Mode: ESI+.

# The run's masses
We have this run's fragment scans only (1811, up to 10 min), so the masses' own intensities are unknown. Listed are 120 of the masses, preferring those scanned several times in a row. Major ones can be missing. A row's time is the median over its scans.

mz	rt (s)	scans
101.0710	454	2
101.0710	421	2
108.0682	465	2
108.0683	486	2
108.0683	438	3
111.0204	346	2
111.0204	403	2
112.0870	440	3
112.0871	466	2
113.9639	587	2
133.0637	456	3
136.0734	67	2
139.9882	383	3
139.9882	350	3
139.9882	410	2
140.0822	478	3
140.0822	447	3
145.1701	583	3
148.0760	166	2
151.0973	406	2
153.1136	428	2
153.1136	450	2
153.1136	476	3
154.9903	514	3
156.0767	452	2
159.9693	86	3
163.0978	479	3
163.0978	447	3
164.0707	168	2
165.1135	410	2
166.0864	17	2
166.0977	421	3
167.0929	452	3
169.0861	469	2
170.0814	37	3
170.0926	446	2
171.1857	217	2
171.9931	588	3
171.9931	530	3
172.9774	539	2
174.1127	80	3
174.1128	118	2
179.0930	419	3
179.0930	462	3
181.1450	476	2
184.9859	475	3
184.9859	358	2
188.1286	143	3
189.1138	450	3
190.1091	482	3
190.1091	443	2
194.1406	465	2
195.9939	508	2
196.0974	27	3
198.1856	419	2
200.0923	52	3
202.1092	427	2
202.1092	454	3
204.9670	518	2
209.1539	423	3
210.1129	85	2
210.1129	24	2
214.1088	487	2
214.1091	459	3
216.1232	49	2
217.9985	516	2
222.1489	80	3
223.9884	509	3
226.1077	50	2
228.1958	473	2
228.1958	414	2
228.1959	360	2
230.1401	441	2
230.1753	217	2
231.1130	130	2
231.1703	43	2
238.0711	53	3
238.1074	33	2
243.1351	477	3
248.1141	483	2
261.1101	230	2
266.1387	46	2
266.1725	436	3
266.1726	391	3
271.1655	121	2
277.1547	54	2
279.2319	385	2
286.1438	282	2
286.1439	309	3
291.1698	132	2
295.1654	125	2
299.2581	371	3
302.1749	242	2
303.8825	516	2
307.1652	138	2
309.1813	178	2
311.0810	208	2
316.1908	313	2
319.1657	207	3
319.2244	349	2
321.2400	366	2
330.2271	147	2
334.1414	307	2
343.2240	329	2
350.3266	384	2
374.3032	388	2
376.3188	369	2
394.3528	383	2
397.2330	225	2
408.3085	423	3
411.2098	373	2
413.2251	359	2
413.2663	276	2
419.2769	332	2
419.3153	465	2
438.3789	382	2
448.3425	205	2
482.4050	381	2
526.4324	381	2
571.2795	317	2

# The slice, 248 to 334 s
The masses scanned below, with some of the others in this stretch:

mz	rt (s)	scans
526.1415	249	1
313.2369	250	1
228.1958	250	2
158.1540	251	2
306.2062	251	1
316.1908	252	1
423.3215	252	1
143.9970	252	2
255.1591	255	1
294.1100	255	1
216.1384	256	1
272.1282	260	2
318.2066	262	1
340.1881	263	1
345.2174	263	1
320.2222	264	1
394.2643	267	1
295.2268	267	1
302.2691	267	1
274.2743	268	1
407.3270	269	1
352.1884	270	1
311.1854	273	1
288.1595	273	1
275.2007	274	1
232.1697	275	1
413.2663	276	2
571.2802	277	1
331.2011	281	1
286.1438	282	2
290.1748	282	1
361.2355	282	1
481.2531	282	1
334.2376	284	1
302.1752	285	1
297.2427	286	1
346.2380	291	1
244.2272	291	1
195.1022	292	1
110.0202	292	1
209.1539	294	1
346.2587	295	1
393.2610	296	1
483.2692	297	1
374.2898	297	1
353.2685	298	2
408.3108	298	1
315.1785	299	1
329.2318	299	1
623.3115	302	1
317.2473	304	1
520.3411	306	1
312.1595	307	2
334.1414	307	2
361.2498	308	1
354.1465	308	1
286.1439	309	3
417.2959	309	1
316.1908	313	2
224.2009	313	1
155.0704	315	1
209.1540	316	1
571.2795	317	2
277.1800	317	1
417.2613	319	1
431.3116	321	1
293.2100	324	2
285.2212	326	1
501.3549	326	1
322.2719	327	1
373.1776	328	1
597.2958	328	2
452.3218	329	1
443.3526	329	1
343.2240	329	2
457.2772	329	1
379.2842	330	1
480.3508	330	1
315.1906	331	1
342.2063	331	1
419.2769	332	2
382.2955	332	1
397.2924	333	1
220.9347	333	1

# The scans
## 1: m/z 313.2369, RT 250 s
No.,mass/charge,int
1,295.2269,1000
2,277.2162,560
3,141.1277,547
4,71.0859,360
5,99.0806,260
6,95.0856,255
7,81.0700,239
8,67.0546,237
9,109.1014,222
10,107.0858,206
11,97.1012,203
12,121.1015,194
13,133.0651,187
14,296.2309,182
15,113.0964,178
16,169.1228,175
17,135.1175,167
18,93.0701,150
Composition C18H33O4+; not identified further. (p = 1.00).
Peaks:
- 295.2269 = C18H31O3+
- 277.2162 = C18H29O2+
- 169.1228 = C10H17O2+
- 141.1277 = C9H17O+
- 135.1175 = C10H15+
- 133.0651 = C9H9O+
- 121.1015 = C9H13+
- 113.0964 = C7H13O+
- 109.1014 = C8H13+
- 107.0858 = C8H11+
- 99.0806 = C6H11O+
- 97.1012 = C7H13+
- 95.0856 = C7H11+
- 93.0701 = C7H9+
- 81.0700 = C6H9+
- 71.0859 = C5H11+
- 67.0546 = C5H7+

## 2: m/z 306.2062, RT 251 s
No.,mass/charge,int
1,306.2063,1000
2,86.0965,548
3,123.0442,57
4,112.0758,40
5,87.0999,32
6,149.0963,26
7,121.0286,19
Ion C18H28NO3+, likely [M+H]+ of C18H27NO3; structure open. (p = 0.96). Class: Piperidines.
Peaks:
- 306.2063 = C18H28NO3+ (precursor)
- 149.0963 = C10H13O+
- 123.0442 = C7H7O2+
- 112.0758 = C6H10NO+
- 86.0965 = C5H12N+
Candidates for C18H27NO3 [M+H]+, with the chance of each:
- O=C(CCCCCCc1ccc(O)c(O)c1)N1CCCCC1 (in silico), p=0.23
- none of these, p=0.77

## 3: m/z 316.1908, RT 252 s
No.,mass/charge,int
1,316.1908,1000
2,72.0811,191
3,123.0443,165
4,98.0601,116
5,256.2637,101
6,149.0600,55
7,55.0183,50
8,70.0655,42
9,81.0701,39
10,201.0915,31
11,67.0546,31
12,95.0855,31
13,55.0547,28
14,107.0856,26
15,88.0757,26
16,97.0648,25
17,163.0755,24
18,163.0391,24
Composition C19H26NO3+; not identified further. (p = 0.99).
Peaks:
- 316.1908 = C19H26NO3+ (precursor)
- 201.0915 = C13H13O2+
- 163.0755 = C10H11O2+
- 163.0391 = C9H7O3+
- 149.0600 = C9H9O2+
- 123.0443 = C7H7O2+
- 107.0856 = C8H11+
- 98.0601 = C5H8NO+
- 97.0648 = C6H9O+
- 95.0855 = C7H11+
- 88.0757 = C4H10NO+
- 81.0701 = C6H9+
- 72.0811 = C4H10N+
- 70.0655 = C4H8N+
- 67.0546 = C5H7+
- 55.0547 = C4H7+
- 55.0183 = C3H3O+
Candidates for C19H25NO3 [M+H]+, with the chance of each:
- O=C(C=CC=CCCCCc1ccc(O)c(O)c1)N1CCCC1 (in silico), p=0.18
- none of these, p=0.82

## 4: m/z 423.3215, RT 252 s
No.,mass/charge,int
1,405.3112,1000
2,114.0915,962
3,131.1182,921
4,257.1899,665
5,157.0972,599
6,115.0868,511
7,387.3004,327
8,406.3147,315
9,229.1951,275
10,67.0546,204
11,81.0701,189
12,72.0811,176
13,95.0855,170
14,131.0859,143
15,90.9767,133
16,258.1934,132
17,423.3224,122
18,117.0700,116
Ion C24H43N2O4+, likely [M+H]+ of C24H42N2O4; structure open. (p = 0.88).
Peaks:
- 423.3224 = C24H43N2O4+ (precursor)
- 405.3112 = C24H41N2O3+
- 387.3004 = C24H39N2O2+
- 229.1951 = C17H25+
- 157.0972 = C7H13N2O2+
- 131.1182 = C6H15N2O+
- 131.0859 = C10H11+
- 117.0700 = C9H9+
- 115.0868 = C5H11N2O+
- 114.0915 = C6H12NO+
- 95.0855 = C7H11+
- 81.0701 = C6H9+
- 72.0811 = C4H10N+
- 67.0546 = C5H7+

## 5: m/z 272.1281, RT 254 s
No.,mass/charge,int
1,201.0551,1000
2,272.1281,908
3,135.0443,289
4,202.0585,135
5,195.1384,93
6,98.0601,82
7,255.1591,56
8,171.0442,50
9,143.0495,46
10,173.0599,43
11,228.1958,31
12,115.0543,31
Level 3: C16H17NO3 | [M+H]+ | Piperyline or isomer | O=C(C=CC=Cc1ccc2c(c1)OCO2)N1CCCC1. (Organoheterocyclic compounds > Benzodioxoles).
Peaks:
- 272.1281 = C16H18NO3+ (precursor)
- 201.0551 = C12H9O3+
- 173.0599 = C11H9O2+
- 171.0442 = C11H7O2+
- 143.0495 = C10H7O+
- 135.0443 = C8H7O2+
- 115.0543 = C9H7+
- 98.0601 = C5H8NO+

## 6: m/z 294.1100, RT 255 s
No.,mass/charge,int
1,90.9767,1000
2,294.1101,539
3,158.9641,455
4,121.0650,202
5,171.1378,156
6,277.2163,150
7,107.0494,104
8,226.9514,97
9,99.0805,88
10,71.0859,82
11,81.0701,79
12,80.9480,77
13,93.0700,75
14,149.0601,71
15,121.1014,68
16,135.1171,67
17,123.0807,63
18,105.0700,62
Appears at about the same time as scan 5, and the two masses fit one molecule, C16H17NO3, as [M+H]+ there and [M+Na]+ here. So this ion is probably C16H17NNaO3+.

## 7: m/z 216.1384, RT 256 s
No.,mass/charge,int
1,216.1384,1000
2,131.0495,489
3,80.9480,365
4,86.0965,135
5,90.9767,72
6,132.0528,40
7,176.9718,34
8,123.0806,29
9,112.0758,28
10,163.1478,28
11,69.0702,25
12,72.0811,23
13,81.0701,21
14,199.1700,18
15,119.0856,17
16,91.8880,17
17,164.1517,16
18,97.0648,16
Best ion formula, uncertain: C14H18NO+. The call may need more than this one scan. (p = 0.82).
Peaks:
- 216.1384 = C14H18NO+ (precursor)
- 131.0495 = C9H7O+
- 123.0806 = C8H11O+
- 112.0758 = C6H10NO+
- 86.0965 = C5H12N+
- 81.0701 = C6H9+
- 72.0811 = C4H10N+
- 69.0702 = C5H9+
Candidates for C14H17NO [M+H]+, with the chance of each:
- N-Cinnamoylpiperidine, O=C(C=Cc1ccccc1)N1CCCCC1, p=0.47
- none of these, p=0.53

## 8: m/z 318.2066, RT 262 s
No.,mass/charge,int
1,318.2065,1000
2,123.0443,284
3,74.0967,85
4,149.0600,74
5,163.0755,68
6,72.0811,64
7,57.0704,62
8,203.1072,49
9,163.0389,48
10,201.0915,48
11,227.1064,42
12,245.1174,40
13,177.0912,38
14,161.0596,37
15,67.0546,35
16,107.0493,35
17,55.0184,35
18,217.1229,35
Composition C19H28NO3+; not identified further. (p = 1.00).
Peaks:
- 318.2065 = C19H28NO3+ (precursor)
- 245.1174 = C15H17O3+
- 217.1229 = C14H17O2+
- 203.1072 = C13H15O2+
- 201.0915 = C13H13O2+
- 177.0912 = C11H13O2+
- 163.0755 = C10H11O2+
- 163.0389 = C9H7O3+
- 161.0596 = C10H9O2+
- 149.0600 = C9H9O2+
- 123.0443 = C7H7O2+
- 107.0493 = C7H7O+
- 74.0967 = C4H12N+
- 72.0811 = C4H10N+
- 67.0546 = C5H7+
- 57.0704 = C4H9+
- 55.0184 = C3H3O+

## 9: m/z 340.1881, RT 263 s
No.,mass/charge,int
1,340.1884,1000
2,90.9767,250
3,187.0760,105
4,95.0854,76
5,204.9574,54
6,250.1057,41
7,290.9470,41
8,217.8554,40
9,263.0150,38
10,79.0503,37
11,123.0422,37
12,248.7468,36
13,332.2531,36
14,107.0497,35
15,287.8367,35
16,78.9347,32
Composition C19H27NNaO3+; not identified further. This ion alone may not settle the call.

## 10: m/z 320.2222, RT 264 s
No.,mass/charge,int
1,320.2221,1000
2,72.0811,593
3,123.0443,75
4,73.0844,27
Ion C19H30NO3+, likely [M+H]+ of C19H29NO3; structure open. (p = 0.99). Class: Phenols.
Peaks:
- 320.2221 = C19H30NO3+ (precursor)
- 123.0443 = C7H7O2+
- 72.0811 = C4H10N+
Candidates for C19H29NO3 [M+H]+, with the chance of each:
- 9-(3,4-dihydroxyphenyl)-1-pyrrolidin-1-ylnonan-1-one, O=C(CCCCCCCCc1ccc(O)c(O)c1)N1CCCC1, p=0.48
- none of these, p=0.52

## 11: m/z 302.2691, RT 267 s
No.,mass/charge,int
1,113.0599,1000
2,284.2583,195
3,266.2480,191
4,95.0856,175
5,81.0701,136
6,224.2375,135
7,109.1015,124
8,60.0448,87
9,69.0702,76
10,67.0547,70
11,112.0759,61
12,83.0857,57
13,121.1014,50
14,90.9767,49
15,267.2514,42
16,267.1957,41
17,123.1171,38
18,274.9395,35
Ion C17H36NO3+, likely [M+H]+ of C17H35NO3; structure open. (p = 0.84).
Peaks:
- 284.2583 = C17H34NO2+
- 266.2480 = C17H32NO+
- 224.2375 = C15H30N+
- 121.1014 = C9H13+
- 113.0599 = C6H9O2+
- 112.0759 = C6H10NO+
- 109.1015 = C8H13+
- 95.0856 = C7H11+
- 83.0857 = C6H11+
- 81.0701 = C6H9+
- 69.0702 = C5H9+
- 67.0547 = C5H7+
- 60.0448 = C2H6NO+

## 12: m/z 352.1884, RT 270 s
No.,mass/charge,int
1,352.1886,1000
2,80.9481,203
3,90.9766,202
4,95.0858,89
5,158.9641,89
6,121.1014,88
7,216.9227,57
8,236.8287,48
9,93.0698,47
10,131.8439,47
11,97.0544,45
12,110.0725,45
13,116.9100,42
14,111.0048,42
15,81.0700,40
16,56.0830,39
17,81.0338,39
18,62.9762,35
Composition C20H27NNaO3+; not identified further. This ion alone may not settle the call.

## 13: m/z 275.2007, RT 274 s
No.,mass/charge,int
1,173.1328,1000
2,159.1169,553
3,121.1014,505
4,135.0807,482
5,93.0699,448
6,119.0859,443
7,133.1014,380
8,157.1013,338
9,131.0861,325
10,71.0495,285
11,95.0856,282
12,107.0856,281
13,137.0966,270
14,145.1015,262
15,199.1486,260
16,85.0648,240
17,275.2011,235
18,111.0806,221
Composition C18H27O2+; not identified further. (p = 1.00). Class: Prenol lipids.
Peaks:
- 275.2011 = C18H27O2+ (precursor)
- 199.1486 = C15H19+
- 173.1328 = C13H17+
- 159.1169 = C12H15+
- 157.1013 = C12H13+
- 145.1015 = C11H13+
- 137.0966 = C9H13O+
- 135.0807 = C9H11O+
- 133.1014 = C10H13+
- 131.0861 = C10H11+
- 121.1014 = C9H13+
- 119.0859 = C9H11+
- 111.0806 = C7H11O+
- 107.0856 = C8H11+
- 95.0856 = C7H11+
- 93.0699 = C7H9+
- 85.0648 = C5H9O+
- 71.0495 = C4H7O+

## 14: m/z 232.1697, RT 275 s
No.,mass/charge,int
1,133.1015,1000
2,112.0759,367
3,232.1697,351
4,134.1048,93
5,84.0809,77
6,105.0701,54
Ion C15H22NO+, likely [M+H]+ of C15H21NO; structure open. (p = 0.97).
Peaks:
- 232.1697 = C15H22NO+ (precursor)
- 133.1015 = C10H13+
- 112.0759 = C6H10NO+
- 105.0701 = C8H9+
- 84.0809 = C5H10N+

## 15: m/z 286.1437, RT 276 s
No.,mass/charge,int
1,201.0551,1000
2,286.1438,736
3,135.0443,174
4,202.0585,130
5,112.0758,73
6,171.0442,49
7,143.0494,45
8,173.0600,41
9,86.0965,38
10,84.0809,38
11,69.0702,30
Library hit: Piperine; C17H19NO3; [M+H]+; O=C(C=CC=Cc1ccc2c(c1)OCO2)N1CCCCC1. Compound class: Alkaloids and derivatives.
Peaks:
- 286.1438 = C17H20NO3+ (precursor)
- 201.0551 = C12H9O3+ (piece *C(=O)C=CC=Cc1ccc2c(c1)OCO2)
- 173.0600 = C11H9O2+ (piece *C=CC=Cc1ccc2c(c1)OCO2)
- 171.0442 = C11H7O2+
- 143.0494 = C10H7O+
- 135.0443 = C8H7O2+
- 112.0758 = C6H10NO+ (piece *C(=O)N1CCCCC1)
- 86.0965 = C5H12N+ (piece *N1CCCCC1)
- 84.0809 = C5H10N+ tetrahydropyridinium (piperidine type)
- 69.0702 = C5H9+

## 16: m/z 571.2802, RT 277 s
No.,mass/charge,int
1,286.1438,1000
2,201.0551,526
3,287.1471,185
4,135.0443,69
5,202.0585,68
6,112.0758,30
Appears at about the same time as scan 15, and together they fit one molecule, C17H19NO3, as [M+H]+ there and [2M+H]+ here. The ion is then C34H39N2O6+.
Peaks:
- 286.1438 = C17H20NO3+
- 201.0551 = C12H9O3+
- 135.0443 = C8H7O2+

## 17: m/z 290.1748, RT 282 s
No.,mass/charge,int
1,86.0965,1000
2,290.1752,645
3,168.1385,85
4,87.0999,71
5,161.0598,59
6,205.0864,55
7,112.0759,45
[M+H]+ of Tetrahydropiperine (C17H23NO3); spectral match. C1CCCN(C(=O)CCCCc2ccc3c(c2)OCO3)C1.
Peaks:
- 290.1752 = C17H24NO3+ (precursor)
- 205.0864 = C12H13O3+ (piece *C(=O)CCCCc1ccc2c(c1)OCO2)
- 168.1385 = C10H18NO+ (piece *CCCCC(=O)N1CCCCC1)
- 161.0598 = C10H9O2+
- 112.0759 = C6H10NO+ (piece *C(=O)N1CCCCC1)
- 86.0965 = C5H12N+ (piece *N1CCCCC1)

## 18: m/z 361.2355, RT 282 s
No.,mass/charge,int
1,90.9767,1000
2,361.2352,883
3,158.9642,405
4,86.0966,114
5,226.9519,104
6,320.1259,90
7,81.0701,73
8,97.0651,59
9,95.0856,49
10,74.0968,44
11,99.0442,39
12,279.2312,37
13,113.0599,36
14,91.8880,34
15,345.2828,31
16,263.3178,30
By mass alone: 97.0651 C6H9O+, 86.0966 C5H12N+, 81.0701 C6H9+.

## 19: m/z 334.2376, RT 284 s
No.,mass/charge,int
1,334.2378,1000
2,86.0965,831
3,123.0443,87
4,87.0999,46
Ion C20H32NO3+, likely [M+H]+ of C20H31NO3; structure open. (p = 0.95). Class: Piperidines.
Peaks:
- 334.2378 = C20H32NO3+ (precursor)
- 123.0443 = C7H7O2+
- 86.0965 = C5H12N+
Candidates for C20H31NO3 [M+H]+, with the chance of each:
- O=C(CCCCCCCCc1ccc(O)c(O)c1)N1CCCCC1 (in silico), p=0.22
- none of these, p=0.78

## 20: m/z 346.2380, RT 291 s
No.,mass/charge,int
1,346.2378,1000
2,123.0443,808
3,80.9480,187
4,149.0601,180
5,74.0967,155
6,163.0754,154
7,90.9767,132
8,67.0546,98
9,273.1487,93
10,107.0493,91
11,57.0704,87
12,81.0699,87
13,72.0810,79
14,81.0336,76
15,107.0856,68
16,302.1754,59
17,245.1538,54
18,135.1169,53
Ion C21H32NO3+, likely [M+H]+ of C21H31NO3; structure open. (p = 0.94). Class: Phenols.
Peaks:
- 346.2378 = C21H32NO3+ (precursor)
- 302.1754 = C18H24NO3+
- 273.1487 = C17H21O3+
- 245.1538 = C16H21O2+
- 163.0754 = C10H11O2+
- 149.0601 = C9H9O2+
- 135.1169 = C10H15+
- 123.0443 = C7H7O2+
- 107.0856 = C8H11+
- 107.0493 = C7H7O+
- 81.0699 = C6H9+
- 81.0336 = C5H5O+
- 74.0967 = C4H12N+
- 72.0810 = C4H10N+
- 67.0546 = C5H7+
- 57.0704 = C4H9+
Candidates for C21H31NO3 [M+H]+, with the chance of each:
- CC(C)CNC(=O)C=CC=CCCCCCCc1ccc(O)c(O)c1 (in silico), p=0.21
- none of these, p=0.79

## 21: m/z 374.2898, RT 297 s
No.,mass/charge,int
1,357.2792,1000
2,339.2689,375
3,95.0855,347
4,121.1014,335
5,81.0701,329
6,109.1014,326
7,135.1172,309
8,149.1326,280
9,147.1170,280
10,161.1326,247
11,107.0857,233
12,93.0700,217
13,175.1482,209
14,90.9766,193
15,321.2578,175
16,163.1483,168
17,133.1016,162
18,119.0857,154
Best ion formula, uncertain: C20H40NO5+. (p = 0.80).
Peaks:
- 175.1482 = C13H19+
- 163.1483 = C12H19+
- 161.1326 = C12H17+
- 149.1326 = C11H17+
- 147.1170 = C11H15+
- 135.1172 = C10H15+
- 133.1016 = C10H13+
- 121.1014 = C9H13+
- 119.0857 = C9H11+
- 109.1014 = C8H13+
- 107.0857 = C8H11+
- 95.0855 = C7H11+
- 93.0700 = C7H9+
- 81.0701 = C6H9+

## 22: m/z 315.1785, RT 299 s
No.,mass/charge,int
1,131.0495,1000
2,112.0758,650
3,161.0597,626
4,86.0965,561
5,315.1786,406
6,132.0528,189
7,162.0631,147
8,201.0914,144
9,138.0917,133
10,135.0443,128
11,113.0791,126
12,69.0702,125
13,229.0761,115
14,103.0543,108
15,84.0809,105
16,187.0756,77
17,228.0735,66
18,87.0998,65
Best ion formula, uncertain: C19H24NO3+. What was isolated is the M+1 isotope of that ion. (p = 0.70)

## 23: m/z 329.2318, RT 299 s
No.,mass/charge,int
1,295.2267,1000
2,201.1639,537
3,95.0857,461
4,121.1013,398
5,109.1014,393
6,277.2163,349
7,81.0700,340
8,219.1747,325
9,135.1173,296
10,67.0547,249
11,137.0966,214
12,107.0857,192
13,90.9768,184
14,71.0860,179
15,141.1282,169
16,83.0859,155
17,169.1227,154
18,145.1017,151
Best ion formula, uncertain: C18H33O5+. This scan alone may not settle the call. (p = 0.75).
Peaks:
- 219.1747 = C15H23O+
- 201.1639 = C15H21+
- 169.1227 = C10H17O2+
- 145.1017 = C11H13+
- 141.1282 = C9H17O+
- 137.0966 = C9H13O+
- 135.1173 = C10H15+
- 121.1013 = C9H13+
- 109.1014 = C8H13+
- 107.0857 = C8H11+
- 95.0857 = C7H11+
- 83.0859 = C6H11+
- 81.0700 = C6H9+
- 71.0860 = C5H11+
- 67.0547 = C5H7+

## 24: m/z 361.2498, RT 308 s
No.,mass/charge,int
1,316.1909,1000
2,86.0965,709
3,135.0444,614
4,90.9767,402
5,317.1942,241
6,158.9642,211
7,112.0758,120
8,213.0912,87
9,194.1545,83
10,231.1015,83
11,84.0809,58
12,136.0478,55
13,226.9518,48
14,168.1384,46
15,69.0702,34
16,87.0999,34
By mass alone: 112.0758 C6H10NO+, 86.0965 C5H12N+, 84.0809 C5H10N+. Commonly read as 86.0965 (leucine or isoleucine immonium), though other structures fit.

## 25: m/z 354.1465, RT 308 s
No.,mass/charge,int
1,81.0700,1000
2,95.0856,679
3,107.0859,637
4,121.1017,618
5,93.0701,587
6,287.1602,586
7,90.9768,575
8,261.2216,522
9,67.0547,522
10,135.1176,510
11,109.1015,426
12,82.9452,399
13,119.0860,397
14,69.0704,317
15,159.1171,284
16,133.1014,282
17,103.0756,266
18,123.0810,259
[M+K]+ of C19H25NO3, probably piperettine, O=C(CCCCC=Cc1ccc2c(c1)OCO2)N1CCCCC1. (p = 0.71). Class: Benzodioxoles. This ion alone may not settle the call.
Peaks:
- 159.1171 = C12H15+
- 135.1176 = C10H15+
- 133.1014 = C10H13+
- 123.0810 = C8H11O+
- 121.1017 = C9H13+
- 119.0860 = C9H11+
- 109.1015 = C8H13+
- 107.0859 = C8H11+
- 103.0756 = C5H11O2+
- 95.0856 = C7H11+
- 93.0701 = C7H9+
- 81.0700 = C6H9+
- 69.0704 = C5H9+
- 67.0547 = C5H7+

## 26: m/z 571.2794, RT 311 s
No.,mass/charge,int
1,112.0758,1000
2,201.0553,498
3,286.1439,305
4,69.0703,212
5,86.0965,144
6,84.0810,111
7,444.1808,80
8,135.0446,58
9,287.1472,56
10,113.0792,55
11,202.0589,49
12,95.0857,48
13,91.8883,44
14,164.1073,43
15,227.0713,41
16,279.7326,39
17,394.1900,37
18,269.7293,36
Ion C34H39N2O6+, likely [M+H]+ of C34H38N2O6; structure open. (p = 0.97). Class: Benzodioxoles.
Peaks:
- 444.1808 = C27H26NO5+
- 286.1439 = C17H20NO3+
- 227.0713 = C14H11O3+
- 201.0553 = C12H9O3+
- 164.1073 = C10H14NO+
- 135.0446 = C8H7O2+
- 112.0758 = C6H10NO+
- 95.0857 = C7H11+
- 86.0965 = C5H12N+
- 84.0810 = C5H10N+
- 69.0703 = C5H9+
Candidates for C34H38N2O6 [M+H]+, with the chance of each:
- O=C(C=CC1C(c2ccc3c(c2)OCO3)C(C=CC(=O)N2CCCCC2)C1c1ccc2c(c1)OCO2)N1CCCCC1, p=0.15
- Pipercyclobutanamide A(rel), O=C(C=CC1C(C=Cc2ccc3c(c2)OCO3)C(C(=O)N2CCCCC2)C1c1ccc2c(c1)OCO2)N1CCCCC1, p=0.11
- O=C(C=CC1C(c2ccc3c(c2)OCO3)C=CC(C(=O)N2CCCCC2)C1c1ccc2c(c1)OCO2)N1CCCCC1, p=0.09
- O=C(C1C(C=Cc2ccc3c(c2)OCO3)C(C=Cc2ccc3c(c2)OCO3)C1C(=O)N1CCCCC1)N1CCCCC1, p=0.04
- O=C(C1C=CC(c2ccc3c(c2)OCO3)C(C=Cc2ccc3c(c2)OCO3)C1C(=O)N1CCCCC1)N1CCCCC1, p=0.03
- none of these, p=0.58

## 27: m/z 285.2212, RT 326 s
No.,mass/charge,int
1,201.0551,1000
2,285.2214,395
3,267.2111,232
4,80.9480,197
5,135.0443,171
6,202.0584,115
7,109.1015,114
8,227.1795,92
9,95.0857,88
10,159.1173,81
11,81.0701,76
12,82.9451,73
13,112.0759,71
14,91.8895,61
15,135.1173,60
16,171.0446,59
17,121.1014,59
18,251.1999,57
Best ion formula, uncertain: C20H29O+. Much of the strong signal is not assigned to this ion.

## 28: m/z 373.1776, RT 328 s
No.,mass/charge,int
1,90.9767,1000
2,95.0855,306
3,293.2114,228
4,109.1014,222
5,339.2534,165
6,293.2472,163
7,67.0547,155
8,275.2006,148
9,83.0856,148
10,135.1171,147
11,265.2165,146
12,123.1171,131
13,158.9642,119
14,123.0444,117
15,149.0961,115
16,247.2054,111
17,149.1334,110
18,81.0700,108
Ion C20H30KO4+, likely [M+K]+ of C20H30O4; structure open. This ion alone may not settle the call. (p = 0.91).
Peaks:
- 293.2114 = C18H29O3+
- 275.2006 = C18H27O2+
- 265.2165 = C17H29O2+
- 247.2054 = C17H27O+
- 149.1334 = C11H17+
- 149.0961 = C10H13O+
- 135.1171 = C10H15+
- 123.1171 = C9H15+
- 123.0444 = C7H7O2+
- 109.1014 = C8H13+
- 95.0855 = C7H11+
- 83.0856 = C6H11+
- 81.0700 = C6H9+
- 67.0547 = C5H7+

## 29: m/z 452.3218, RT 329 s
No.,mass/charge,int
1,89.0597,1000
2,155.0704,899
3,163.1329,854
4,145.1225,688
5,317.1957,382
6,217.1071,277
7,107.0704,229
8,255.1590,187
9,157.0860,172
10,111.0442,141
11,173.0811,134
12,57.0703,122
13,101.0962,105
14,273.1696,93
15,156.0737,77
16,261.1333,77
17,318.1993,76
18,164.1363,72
[M+NH4]+ of C22H42O8, probably Bis[2-(2-butoxyethoxy)ethyl] hexandioate, CCCCOCCOCCOC(=O)CCCCC(=O)OCCOCCOCCCC. (p = 0.71).
Peaks:
- 217.1071 = C10H17O5+
- 173.0811 = C8H13O4+
- 163.1329 = C8H19O3+ (piece *OCCOCCOCCCC)
- 157.0860 = C8H13O3+
- 155.0704 = C8H11O3+
- 145.1225 = C8H17O2+ (piece *CCOCCOCCCC)
- 111.0442 = C6H7O2+
- 107.0704 = C4H11O3+
- 101.0962 = C6H13O+ (piece *CCOCCCC)
- 89.0597 = C4H9O2+
- 57.0703 = C4H9+ (piece *CCCC)
Candidates for C22H42O8 [M+NH4]+, with the chance of each:
- Bis[2-(2-butoxyethoxy)ethyl] hexandioate, CCCCOCCOCCOC(=O)CCCCC(=O)OCCOCCOCCCC, p=0.71
- bis[2-(2-butoxyethoxy)ethyl] 2-propylpropanedioate, CCCCOCCOCCOC(=O)C(CCC)C(=O)OCCOCCOCCCC, p=0.03
- none of these, p=0.26

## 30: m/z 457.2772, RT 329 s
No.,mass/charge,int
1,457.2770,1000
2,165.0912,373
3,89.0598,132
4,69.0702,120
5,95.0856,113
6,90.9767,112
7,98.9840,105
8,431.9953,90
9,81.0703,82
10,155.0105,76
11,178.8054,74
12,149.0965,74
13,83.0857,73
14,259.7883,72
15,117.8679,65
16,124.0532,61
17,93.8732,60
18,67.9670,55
Elutes with scan 29, and together they fit one molecule, C22H42O8, as [M+NH4]+ there and [M+Na]+ here. Tentatively Bis[2-(2-butoxyethoxy)ethyl] hexandioate, CCCCOCCOCCOC(=O)CCCCC(=O)OCCOCCOCCCC (C22H42O8, [M+Na]+). This ion alone may not settle the call. (p = 0.66).
Peaks:
- 457.2770 = C22H42NaO8+ (precursor)
- 165.0912 = C10H13O2+
- 149.0965 = C10H13O+
- 95.0856 = C7H11+
- 89.0598 = C4H9O2+
- 83.0857 = C6H11+
- 81.0703 = C6H9+
- 69.0702 = C5H9+

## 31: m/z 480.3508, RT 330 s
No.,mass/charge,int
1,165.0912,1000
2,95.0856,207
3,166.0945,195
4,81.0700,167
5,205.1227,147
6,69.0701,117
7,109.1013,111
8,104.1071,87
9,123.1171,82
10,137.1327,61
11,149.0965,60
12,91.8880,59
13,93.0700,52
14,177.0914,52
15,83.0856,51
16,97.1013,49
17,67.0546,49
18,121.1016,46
Ranked ion formulas (unconfirmed): C28H50NO3S+, score 0.55. The first would be C28H49NO3S as [M+H]+. If C28H50NO3S+: fragments: 205.1227 C13H17O2+, 177.0914 C11H13O2+, 165.0912 C10H13O2+, 149.0965 C10H13O+, 137.1327 C10H17+, 123.1171 C9H15+, 121.1016 C9H13+, 109.1013 C8H13+, 104.1071 C5H14NO+, 97.1013 C7H13+, 95.0856 C7H11+, 93.0700 C7H9+, 83.0856 C6H11+, 81.0700 C6H9+, 69.0701 C5H9+, 67.0546 C5H7+.

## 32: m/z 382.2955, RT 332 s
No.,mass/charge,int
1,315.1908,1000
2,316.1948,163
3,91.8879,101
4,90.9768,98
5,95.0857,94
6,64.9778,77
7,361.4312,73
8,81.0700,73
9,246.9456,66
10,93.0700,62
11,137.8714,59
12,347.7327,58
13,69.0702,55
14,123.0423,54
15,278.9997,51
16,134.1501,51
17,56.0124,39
Best ion formula, uncertain: C22H40NO4+. Much of the strong signal is not assigned to this ion.

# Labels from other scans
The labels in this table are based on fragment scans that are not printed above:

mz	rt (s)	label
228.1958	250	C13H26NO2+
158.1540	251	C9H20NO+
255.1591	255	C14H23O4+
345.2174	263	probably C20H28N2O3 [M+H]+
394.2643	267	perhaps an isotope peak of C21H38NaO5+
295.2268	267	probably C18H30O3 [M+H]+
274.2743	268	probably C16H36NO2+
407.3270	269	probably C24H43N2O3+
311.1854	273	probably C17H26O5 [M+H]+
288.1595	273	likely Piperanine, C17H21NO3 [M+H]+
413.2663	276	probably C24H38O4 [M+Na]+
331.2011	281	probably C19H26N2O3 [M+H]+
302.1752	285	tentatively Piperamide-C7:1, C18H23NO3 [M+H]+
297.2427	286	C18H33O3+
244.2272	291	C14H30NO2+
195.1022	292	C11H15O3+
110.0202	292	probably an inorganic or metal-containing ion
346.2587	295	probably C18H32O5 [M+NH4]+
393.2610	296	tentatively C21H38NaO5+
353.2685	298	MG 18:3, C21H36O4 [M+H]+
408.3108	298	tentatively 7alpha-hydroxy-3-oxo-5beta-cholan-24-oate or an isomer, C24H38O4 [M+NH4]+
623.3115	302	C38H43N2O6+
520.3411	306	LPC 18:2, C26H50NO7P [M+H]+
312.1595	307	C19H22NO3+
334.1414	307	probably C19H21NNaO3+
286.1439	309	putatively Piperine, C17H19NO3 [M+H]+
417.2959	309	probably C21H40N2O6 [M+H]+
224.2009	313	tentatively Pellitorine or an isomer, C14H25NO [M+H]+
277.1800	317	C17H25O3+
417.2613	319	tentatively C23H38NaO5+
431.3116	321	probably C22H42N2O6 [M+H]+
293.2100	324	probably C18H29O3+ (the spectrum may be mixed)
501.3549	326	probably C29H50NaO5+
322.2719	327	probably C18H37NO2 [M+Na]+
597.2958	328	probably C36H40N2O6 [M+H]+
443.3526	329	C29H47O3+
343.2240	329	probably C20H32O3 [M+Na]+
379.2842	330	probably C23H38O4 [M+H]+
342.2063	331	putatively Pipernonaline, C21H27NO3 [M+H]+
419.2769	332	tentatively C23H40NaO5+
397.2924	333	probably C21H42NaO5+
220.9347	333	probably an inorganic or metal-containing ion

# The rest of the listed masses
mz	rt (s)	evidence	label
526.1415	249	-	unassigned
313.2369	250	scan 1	C18H33O4+
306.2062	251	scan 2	probably C18H27NO3 [M+H]+
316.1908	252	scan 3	C19H26NO3+
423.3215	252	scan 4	probably C24H42N2O4 [M+H]+
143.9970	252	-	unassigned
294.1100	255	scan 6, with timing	probably [M+Na]+ of the molecule that gives 272.1282 (tentatively Piperyline or an isomer)
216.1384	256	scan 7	tentatively C14H18NO+
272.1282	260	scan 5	tentatively Piperyline or an isomer, C16H17NO3 [M+H]+
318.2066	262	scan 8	C19H28NO3+
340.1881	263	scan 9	probably C19H27NNaO3+
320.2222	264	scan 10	probably C19H29NO3 [M+H]+
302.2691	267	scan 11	probably C17H35NO3 [M+H]+
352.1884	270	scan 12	probably C20H27NNaO3+
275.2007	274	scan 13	C18H27O2+
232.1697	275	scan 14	probably C15H21NO [M+H]+
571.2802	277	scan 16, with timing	probably [2M+H]+ of the molecule that gives 286.1438 (putatively Piperine)
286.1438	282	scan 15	putatively Piperine, C17H19NO3 [M+H]+
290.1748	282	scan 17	putatively Tetrahydropiperine, C17H23NO3 [M+H]+
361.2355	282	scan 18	unassigned
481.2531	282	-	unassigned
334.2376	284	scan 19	probably C20H31NO3 [M+H]+
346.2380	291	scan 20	probably C21H31NO3 [M+H]+
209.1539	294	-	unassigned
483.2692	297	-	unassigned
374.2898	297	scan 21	tentatively C20H40NO5+
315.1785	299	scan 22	perhaps an isotope peak of C19H24NO3+
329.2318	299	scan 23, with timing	probably [M+H]+ of the molecule that gives 346.2587 (C18H32O5)
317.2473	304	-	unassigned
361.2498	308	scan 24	unassigned
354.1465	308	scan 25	likely piperettine, C19H25NO3 [M+K]+
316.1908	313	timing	probably [M+H]+ of the molecule that gives 354.1465 (likely piperettine)
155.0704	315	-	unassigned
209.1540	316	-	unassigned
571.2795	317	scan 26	probably C34H38N2O6 [M+H]+
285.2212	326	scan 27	tentatively C20H29O+ (the spectrum may be mixed)
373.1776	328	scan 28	probably C20H30O4 [M+K]+
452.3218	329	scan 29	likely Bis[2-(2-butoxyethoxy)ethyl] hexandioate, C22H42O8 [M+NH4]+, usually a lab contaminant
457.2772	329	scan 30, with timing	probably [M+Na]+ of the molecule that gives 452.3218 (likely Bis[2-(2-butoxyethoxy)ethyl] hexandioate), usually a lab contaminant
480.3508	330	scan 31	unassigned
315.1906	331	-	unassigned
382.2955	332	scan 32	tentatively C22H40NO4+ (the spectrum may be mixed)

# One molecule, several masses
- At 260 s, 2 masses probably come from one molecule, tentatively Piperyline or an isomer (C16H17NO3): 272.1282 [M+H]+ and 294.1100 [M+Na]+.
- At 282 s, 2 masses probably come from one molecule, putatively Piperine (C17H19NO3): 286.1438 [M+H]+ and 571.2802 [2M+H]+.
- At 295 s, 2 masses probably come from one molecule, C18H32O5: 346.2587 [M+NH4]+ and 329.2318 [M+H]+.
- At 308 s, 2 masses probably come from one molecule, likely piperettine (C19H25NO3): 354.1465 [M+K]+ and 316.1908 [M+H]+.
- At 329 s, 2 masses probably come from one molecule, likely Bis[2-(2-butoxyethoxy)ethyl] hexandioate (C22H42O8), usually a lab contaminant: 452.3218 [M+NH4]+ and 457.2772 [M+Na]+.